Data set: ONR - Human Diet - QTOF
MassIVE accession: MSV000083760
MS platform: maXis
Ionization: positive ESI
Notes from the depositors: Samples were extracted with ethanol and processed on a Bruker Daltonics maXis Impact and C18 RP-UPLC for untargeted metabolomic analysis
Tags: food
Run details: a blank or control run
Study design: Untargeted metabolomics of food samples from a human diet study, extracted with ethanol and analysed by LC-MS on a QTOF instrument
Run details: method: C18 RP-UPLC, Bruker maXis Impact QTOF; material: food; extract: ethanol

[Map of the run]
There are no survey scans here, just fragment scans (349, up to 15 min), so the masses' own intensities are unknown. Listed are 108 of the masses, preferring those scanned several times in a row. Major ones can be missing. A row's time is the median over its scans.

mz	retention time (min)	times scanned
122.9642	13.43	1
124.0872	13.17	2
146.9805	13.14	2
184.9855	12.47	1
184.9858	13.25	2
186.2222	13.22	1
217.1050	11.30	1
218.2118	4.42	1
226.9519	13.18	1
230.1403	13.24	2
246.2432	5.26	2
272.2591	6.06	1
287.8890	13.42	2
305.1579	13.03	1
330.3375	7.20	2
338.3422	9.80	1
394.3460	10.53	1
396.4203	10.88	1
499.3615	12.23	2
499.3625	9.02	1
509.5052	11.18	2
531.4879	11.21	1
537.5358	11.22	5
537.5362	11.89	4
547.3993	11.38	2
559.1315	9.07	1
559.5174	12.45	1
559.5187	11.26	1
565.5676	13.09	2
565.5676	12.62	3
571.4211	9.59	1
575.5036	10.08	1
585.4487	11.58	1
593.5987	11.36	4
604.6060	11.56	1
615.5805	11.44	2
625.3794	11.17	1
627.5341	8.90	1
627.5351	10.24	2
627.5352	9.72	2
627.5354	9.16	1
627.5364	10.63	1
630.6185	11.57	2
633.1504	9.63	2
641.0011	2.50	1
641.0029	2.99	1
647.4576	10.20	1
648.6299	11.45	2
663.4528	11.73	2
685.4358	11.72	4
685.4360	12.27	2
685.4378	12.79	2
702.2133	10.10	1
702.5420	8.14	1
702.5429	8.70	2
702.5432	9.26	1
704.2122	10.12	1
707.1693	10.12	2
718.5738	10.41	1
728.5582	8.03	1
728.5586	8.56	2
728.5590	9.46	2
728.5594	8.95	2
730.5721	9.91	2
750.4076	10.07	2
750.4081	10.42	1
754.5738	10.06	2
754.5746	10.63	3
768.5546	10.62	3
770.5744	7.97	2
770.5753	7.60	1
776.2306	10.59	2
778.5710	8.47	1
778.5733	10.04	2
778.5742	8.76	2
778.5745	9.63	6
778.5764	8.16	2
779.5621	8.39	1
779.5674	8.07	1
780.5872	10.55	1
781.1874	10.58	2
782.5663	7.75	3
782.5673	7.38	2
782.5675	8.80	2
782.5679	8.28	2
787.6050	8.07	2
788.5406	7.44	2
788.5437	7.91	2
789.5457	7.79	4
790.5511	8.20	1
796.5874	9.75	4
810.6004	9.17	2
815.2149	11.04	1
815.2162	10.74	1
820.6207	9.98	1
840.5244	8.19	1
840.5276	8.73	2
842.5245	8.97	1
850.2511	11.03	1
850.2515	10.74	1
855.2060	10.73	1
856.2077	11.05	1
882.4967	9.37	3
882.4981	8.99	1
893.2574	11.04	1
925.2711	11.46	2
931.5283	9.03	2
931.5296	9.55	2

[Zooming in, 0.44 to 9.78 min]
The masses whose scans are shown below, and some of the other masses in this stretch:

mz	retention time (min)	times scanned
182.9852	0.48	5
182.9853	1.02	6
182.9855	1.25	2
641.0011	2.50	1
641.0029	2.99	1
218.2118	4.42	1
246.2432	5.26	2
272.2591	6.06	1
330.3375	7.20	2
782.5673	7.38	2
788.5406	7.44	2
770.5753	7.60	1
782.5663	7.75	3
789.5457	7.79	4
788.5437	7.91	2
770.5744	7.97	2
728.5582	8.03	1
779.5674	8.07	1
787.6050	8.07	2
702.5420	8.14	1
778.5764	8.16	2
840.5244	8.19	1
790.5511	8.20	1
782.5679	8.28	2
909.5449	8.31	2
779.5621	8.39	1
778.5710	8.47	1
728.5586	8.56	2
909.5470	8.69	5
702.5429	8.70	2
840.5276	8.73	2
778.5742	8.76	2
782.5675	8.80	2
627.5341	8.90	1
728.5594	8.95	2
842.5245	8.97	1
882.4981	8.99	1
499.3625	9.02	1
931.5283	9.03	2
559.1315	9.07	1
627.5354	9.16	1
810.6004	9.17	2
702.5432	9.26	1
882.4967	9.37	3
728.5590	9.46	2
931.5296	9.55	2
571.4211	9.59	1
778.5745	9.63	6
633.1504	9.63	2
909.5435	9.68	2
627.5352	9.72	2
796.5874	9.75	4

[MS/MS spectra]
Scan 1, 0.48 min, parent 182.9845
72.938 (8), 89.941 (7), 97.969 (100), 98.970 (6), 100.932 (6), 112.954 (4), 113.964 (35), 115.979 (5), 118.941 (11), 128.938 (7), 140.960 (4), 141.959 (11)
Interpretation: Reads as inorganic or metal-containing ion. Confidence 0.80.

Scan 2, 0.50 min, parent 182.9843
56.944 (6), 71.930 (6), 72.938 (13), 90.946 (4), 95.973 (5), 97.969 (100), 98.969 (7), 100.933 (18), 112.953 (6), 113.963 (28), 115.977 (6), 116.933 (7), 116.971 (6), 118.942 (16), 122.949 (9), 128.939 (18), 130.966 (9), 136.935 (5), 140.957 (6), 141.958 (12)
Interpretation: Reads as inorganic or metal-containing ion. Confidence 0.80.

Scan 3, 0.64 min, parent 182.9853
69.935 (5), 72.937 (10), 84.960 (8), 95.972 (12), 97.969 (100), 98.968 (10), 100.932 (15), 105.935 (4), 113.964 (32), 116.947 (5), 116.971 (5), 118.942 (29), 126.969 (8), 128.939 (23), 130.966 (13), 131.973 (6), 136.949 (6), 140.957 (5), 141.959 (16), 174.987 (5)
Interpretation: Reads as inorganic or metal-containing ion. Confidence 0.80.

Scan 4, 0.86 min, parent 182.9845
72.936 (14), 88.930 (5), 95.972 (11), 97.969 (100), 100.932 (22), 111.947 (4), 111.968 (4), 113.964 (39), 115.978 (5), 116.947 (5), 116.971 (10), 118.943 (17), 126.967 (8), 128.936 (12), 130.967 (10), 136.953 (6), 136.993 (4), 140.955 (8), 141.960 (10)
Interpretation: Reads as inorganic or metal-containing ion. Confidence 0.80.

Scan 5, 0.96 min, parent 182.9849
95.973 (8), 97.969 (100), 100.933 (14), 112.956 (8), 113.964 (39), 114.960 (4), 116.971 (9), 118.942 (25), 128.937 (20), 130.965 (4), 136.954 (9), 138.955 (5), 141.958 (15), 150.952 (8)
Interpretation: Reads as inorganic or metal-containing ion. Confidence 0.80.

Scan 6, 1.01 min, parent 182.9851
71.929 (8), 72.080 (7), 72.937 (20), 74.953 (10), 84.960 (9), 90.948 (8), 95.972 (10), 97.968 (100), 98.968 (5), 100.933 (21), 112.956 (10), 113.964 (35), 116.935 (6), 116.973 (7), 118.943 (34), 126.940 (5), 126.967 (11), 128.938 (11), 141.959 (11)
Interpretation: Reads as inorganic or metal-containing ion. Confidence 0.80.

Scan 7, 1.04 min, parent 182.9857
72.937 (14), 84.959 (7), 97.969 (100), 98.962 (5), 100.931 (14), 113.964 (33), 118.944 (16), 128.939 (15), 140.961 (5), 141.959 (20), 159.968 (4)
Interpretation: Reads as inorganic or metal-containing ion. Confidence 0.80.

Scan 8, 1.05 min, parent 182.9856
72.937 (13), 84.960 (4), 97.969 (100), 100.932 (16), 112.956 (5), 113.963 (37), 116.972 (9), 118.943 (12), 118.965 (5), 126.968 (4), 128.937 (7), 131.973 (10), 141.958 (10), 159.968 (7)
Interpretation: Reads as inorganic or metal-containing ion. Confidence 0.80.

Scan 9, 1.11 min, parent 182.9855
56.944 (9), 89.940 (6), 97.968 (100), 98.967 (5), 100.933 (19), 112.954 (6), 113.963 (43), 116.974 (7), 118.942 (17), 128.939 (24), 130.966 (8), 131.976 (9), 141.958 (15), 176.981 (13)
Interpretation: Reads as inorganic or metal-containing ion. Confidence 0.80.

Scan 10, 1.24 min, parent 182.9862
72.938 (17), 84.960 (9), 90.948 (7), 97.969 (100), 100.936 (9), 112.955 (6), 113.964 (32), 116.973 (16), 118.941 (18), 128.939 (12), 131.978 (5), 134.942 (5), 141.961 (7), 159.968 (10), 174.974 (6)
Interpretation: Reads as inorganic or metal-containing ion. Confidence 0.80.

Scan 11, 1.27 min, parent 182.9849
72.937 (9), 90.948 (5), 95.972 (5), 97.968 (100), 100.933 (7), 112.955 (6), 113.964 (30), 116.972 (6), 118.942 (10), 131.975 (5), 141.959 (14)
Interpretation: Reads as inorganic or metal-containing ion. Confidence 0.80.

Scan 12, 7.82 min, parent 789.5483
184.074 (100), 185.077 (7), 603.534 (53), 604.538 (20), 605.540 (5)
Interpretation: Likely the lipid PS 36:2 (C42H78NO10P, [M+H]+). The selected precursor is its M+1 isotope peak. Confidence 0.88.

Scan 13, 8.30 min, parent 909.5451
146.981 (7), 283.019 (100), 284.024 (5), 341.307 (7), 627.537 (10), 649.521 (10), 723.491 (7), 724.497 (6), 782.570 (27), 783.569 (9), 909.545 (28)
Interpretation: Likely formula C47H83O13P ([M+Na]+, ion C47H83NaO13P+). Confidence 0.81.
Peak formulas, by exact mass:
- 146.981 C2H5NaO4P+
- 283.019 C6H13NaO9P+
- 627.537 C41H71O4+
- 649.521 C43H69O4+
- 909.545 C47H83NaO13P+ (precursor)

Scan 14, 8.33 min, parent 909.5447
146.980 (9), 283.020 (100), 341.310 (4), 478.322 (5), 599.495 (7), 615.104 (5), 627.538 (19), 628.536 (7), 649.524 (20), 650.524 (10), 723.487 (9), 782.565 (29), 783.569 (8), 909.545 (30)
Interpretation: Likely formula C47H83O13P ([M+Na]+, ion C47H83NaO13P+). Confidence 0.81. Class: Glycerophospholipids.
Peak formulas, by exact mass:
- 283.020 C6H13NaO9P+
- 627.538 C41H71O4+
- 649.524 C36H73O9+
- 909.545 C47H83NaO13P+ (precursor)

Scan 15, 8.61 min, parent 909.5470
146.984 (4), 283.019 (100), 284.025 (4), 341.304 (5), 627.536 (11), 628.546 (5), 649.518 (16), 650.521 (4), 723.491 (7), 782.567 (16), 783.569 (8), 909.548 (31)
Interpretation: Likely formula C47H83O13P ([M+Na]+, ion C47H83NaO13P+). Confidence 0.82. Class: Glycerophospholipids.
Peak formulas, by exact mass:
- 146.984 C4H4O4P+
- 283.019 C6H13NaO9P+
- 341.304 C21H41O3+
- 627.536 C41H71O4+
- 909.548 C47H83NaO13P+ (precursor)

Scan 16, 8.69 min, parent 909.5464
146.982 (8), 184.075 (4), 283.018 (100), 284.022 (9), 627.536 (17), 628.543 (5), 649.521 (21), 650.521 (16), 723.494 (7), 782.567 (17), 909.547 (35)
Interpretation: Likely formula C47H83O13P ([M+Na]+, ion C47H83NaO13P+). Confidence 0.83. Class: Glycerophospholipids.
Peak formulas, by exact mass:
- 146.982 C2H5NaO4P+
- 283.018 C6H13NaO9P+
- 627.536 C41H71O4+
- 649.521 C43H69O4+
- 909.547 C47H83NaO13P+ (precursor)

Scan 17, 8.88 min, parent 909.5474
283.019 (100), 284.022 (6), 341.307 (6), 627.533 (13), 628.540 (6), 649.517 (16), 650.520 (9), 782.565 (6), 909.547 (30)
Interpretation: Likely formula C47H83O13P ([M+Na]+, ion C47H83NaO13P+). Confidence 0.83. Class: Glycerophospholipids.
Peak formulas, by exact mass:
- 283.019 C6H13NaO9P+
- 909.547 C47H83NaO13P+ (precursor)

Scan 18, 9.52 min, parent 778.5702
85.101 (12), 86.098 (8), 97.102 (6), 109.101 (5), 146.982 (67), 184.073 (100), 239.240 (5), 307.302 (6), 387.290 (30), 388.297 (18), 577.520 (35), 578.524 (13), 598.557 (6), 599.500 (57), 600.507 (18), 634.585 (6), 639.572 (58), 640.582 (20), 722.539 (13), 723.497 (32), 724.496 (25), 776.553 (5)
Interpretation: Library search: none. Formula: undetermined.

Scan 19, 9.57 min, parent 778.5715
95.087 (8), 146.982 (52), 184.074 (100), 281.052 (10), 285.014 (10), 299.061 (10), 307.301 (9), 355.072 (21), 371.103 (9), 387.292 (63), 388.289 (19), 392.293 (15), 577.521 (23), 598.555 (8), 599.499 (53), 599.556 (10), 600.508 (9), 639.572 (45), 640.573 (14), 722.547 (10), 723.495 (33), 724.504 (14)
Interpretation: Tentative composition C45H81NO7P+. This scan alone may not settle the call. Confidence 0.73.
Peak formulas, by exact mass:
- 184.074 C5H15NO4P+
- 307.301 C21H39O+
- 387.292 C28H37N+•
- 392.293 C20H43NO4P+
- 577.521 C37H69O4+
- 598.555 C40H72NO2+ (loss of C5H9O5P)
- 599.556 C44H71+
- 639.572 C43H75O3+ (loss of C2H6NO4P)
- 722.547 C42H77NO6P+ (loss of C3H4O)

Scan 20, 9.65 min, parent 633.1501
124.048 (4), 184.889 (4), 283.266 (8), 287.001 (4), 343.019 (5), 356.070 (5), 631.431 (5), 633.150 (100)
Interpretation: Reads as siloxane background ion. This scan alone may not settle the call. Confidence 0.93.

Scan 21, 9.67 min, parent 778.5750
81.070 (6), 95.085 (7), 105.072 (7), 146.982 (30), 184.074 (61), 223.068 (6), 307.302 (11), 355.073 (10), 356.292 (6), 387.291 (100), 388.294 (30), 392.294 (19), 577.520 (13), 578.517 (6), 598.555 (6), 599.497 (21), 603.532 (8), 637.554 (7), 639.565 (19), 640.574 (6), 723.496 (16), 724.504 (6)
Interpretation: Tentative composition C45H81NO7P+. Confidence 0.82.
Peak formulas, by exact mass:
- 81.070 C6H9+
- 95.085 C7H11+
- 184.074 C5H15NO4P+
- 387.291 C25H39O3+
- 577.520 C37H69O4+
- 578.517 C36H68NO4+
- 598.555 C40H72NO2+ (loss of C5H9O5P)

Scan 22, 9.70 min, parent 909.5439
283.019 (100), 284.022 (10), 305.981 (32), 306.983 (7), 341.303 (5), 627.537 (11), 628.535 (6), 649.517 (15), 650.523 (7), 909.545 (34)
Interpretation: A weak lead: PI 38:4, C47H83O13P, [M+Na]+. Confidence 0.57.
Peak formulas, by exact mass:
- 283.019 C6H13NaO9P+
- 627.537 C41H71O4+
- 909.545 C47H83NaO13P+ (precursor)

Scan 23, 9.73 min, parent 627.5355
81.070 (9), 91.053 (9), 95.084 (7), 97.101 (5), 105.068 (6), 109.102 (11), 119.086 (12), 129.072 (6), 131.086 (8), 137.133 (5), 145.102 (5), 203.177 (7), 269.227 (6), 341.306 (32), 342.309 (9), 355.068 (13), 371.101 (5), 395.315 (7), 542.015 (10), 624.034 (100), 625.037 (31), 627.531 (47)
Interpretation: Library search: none. Formula: undetermined.

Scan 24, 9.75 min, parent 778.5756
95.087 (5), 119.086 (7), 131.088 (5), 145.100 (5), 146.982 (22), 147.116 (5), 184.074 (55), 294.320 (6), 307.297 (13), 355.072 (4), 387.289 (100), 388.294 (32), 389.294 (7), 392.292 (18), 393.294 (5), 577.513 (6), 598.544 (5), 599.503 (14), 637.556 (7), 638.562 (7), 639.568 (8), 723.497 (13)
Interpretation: Tentative composition C45H81NO7P+. Confidence 0.82.
Peak formulas, by exact mass:
- 119.086 C9H11+
- 184.074 C5H15NO4P+
- 387.289 C25H39O3+
- 392.292 C20H43NO4P+
- 599.503 C39H67O4+ (loss of C6H14NO3P)
- 637.556 C43H73O3+ (loss of C2H8NO4P)
- 638.562 C39H77NO3P+ (loss of C6H4O4)

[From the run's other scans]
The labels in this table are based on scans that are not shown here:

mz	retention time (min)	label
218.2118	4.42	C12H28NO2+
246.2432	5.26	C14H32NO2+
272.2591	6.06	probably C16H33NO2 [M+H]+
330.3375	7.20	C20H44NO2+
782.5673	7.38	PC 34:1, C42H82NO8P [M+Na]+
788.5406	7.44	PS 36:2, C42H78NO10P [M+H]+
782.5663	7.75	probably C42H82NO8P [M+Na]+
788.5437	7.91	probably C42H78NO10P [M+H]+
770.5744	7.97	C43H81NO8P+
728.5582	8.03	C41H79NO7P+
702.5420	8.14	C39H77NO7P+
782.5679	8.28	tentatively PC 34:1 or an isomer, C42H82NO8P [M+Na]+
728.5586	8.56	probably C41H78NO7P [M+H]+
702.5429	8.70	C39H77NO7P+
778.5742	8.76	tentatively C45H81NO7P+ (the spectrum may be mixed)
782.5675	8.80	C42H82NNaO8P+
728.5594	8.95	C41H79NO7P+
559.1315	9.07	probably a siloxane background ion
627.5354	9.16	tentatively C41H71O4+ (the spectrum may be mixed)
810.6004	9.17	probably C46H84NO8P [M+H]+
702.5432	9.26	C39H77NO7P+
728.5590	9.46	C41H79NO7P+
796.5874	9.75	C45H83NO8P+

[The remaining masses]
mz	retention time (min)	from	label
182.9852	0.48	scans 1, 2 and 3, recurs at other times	probably an inorganic or metal-containing ion (perhaps background, or a peak's tail)
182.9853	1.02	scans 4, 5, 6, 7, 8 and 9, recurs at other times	probably an inorganic or metal-containing ion (perhaps background, or a peak's tail)
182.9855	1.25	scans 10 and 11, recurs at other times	probably an inorganic or metal-containing ion (perhaps background, or a peak's tail)
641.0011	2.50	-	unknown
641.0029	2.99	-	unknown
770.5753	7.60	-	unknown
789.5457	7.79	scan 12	perhaps an isotope peak of C42H79NO10P+
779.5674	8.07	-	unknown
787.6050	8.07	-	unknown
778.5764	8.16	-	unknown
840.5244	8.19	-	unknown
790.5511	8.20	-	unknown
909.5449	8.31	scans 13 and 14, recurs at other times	probably C47H83O13P [M+Na]+ (perhaps background, or a peak's tail)
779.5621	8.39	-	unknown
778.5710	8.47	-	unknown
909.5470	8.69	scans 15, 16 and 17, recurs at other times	probably C47H83O13P [M+Na]+ (perhaps background, or a peak's tail)
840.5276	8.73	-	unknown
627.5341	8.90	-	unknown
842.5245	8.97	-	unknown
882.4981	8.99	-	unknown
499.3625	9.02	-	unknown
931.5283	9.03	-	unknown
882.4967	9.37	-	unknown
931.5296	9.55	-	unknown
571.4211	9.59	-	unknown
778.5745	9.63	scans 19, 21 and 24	tentatively C45H81NO7P+
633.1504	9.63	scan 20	probably a siloxane background ion
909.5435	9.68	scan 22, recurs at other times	tentatively PI 38:4, C47H83O13P [M+Na]+ (perhaps background, or a peak's tail)
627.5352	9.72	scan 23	unknown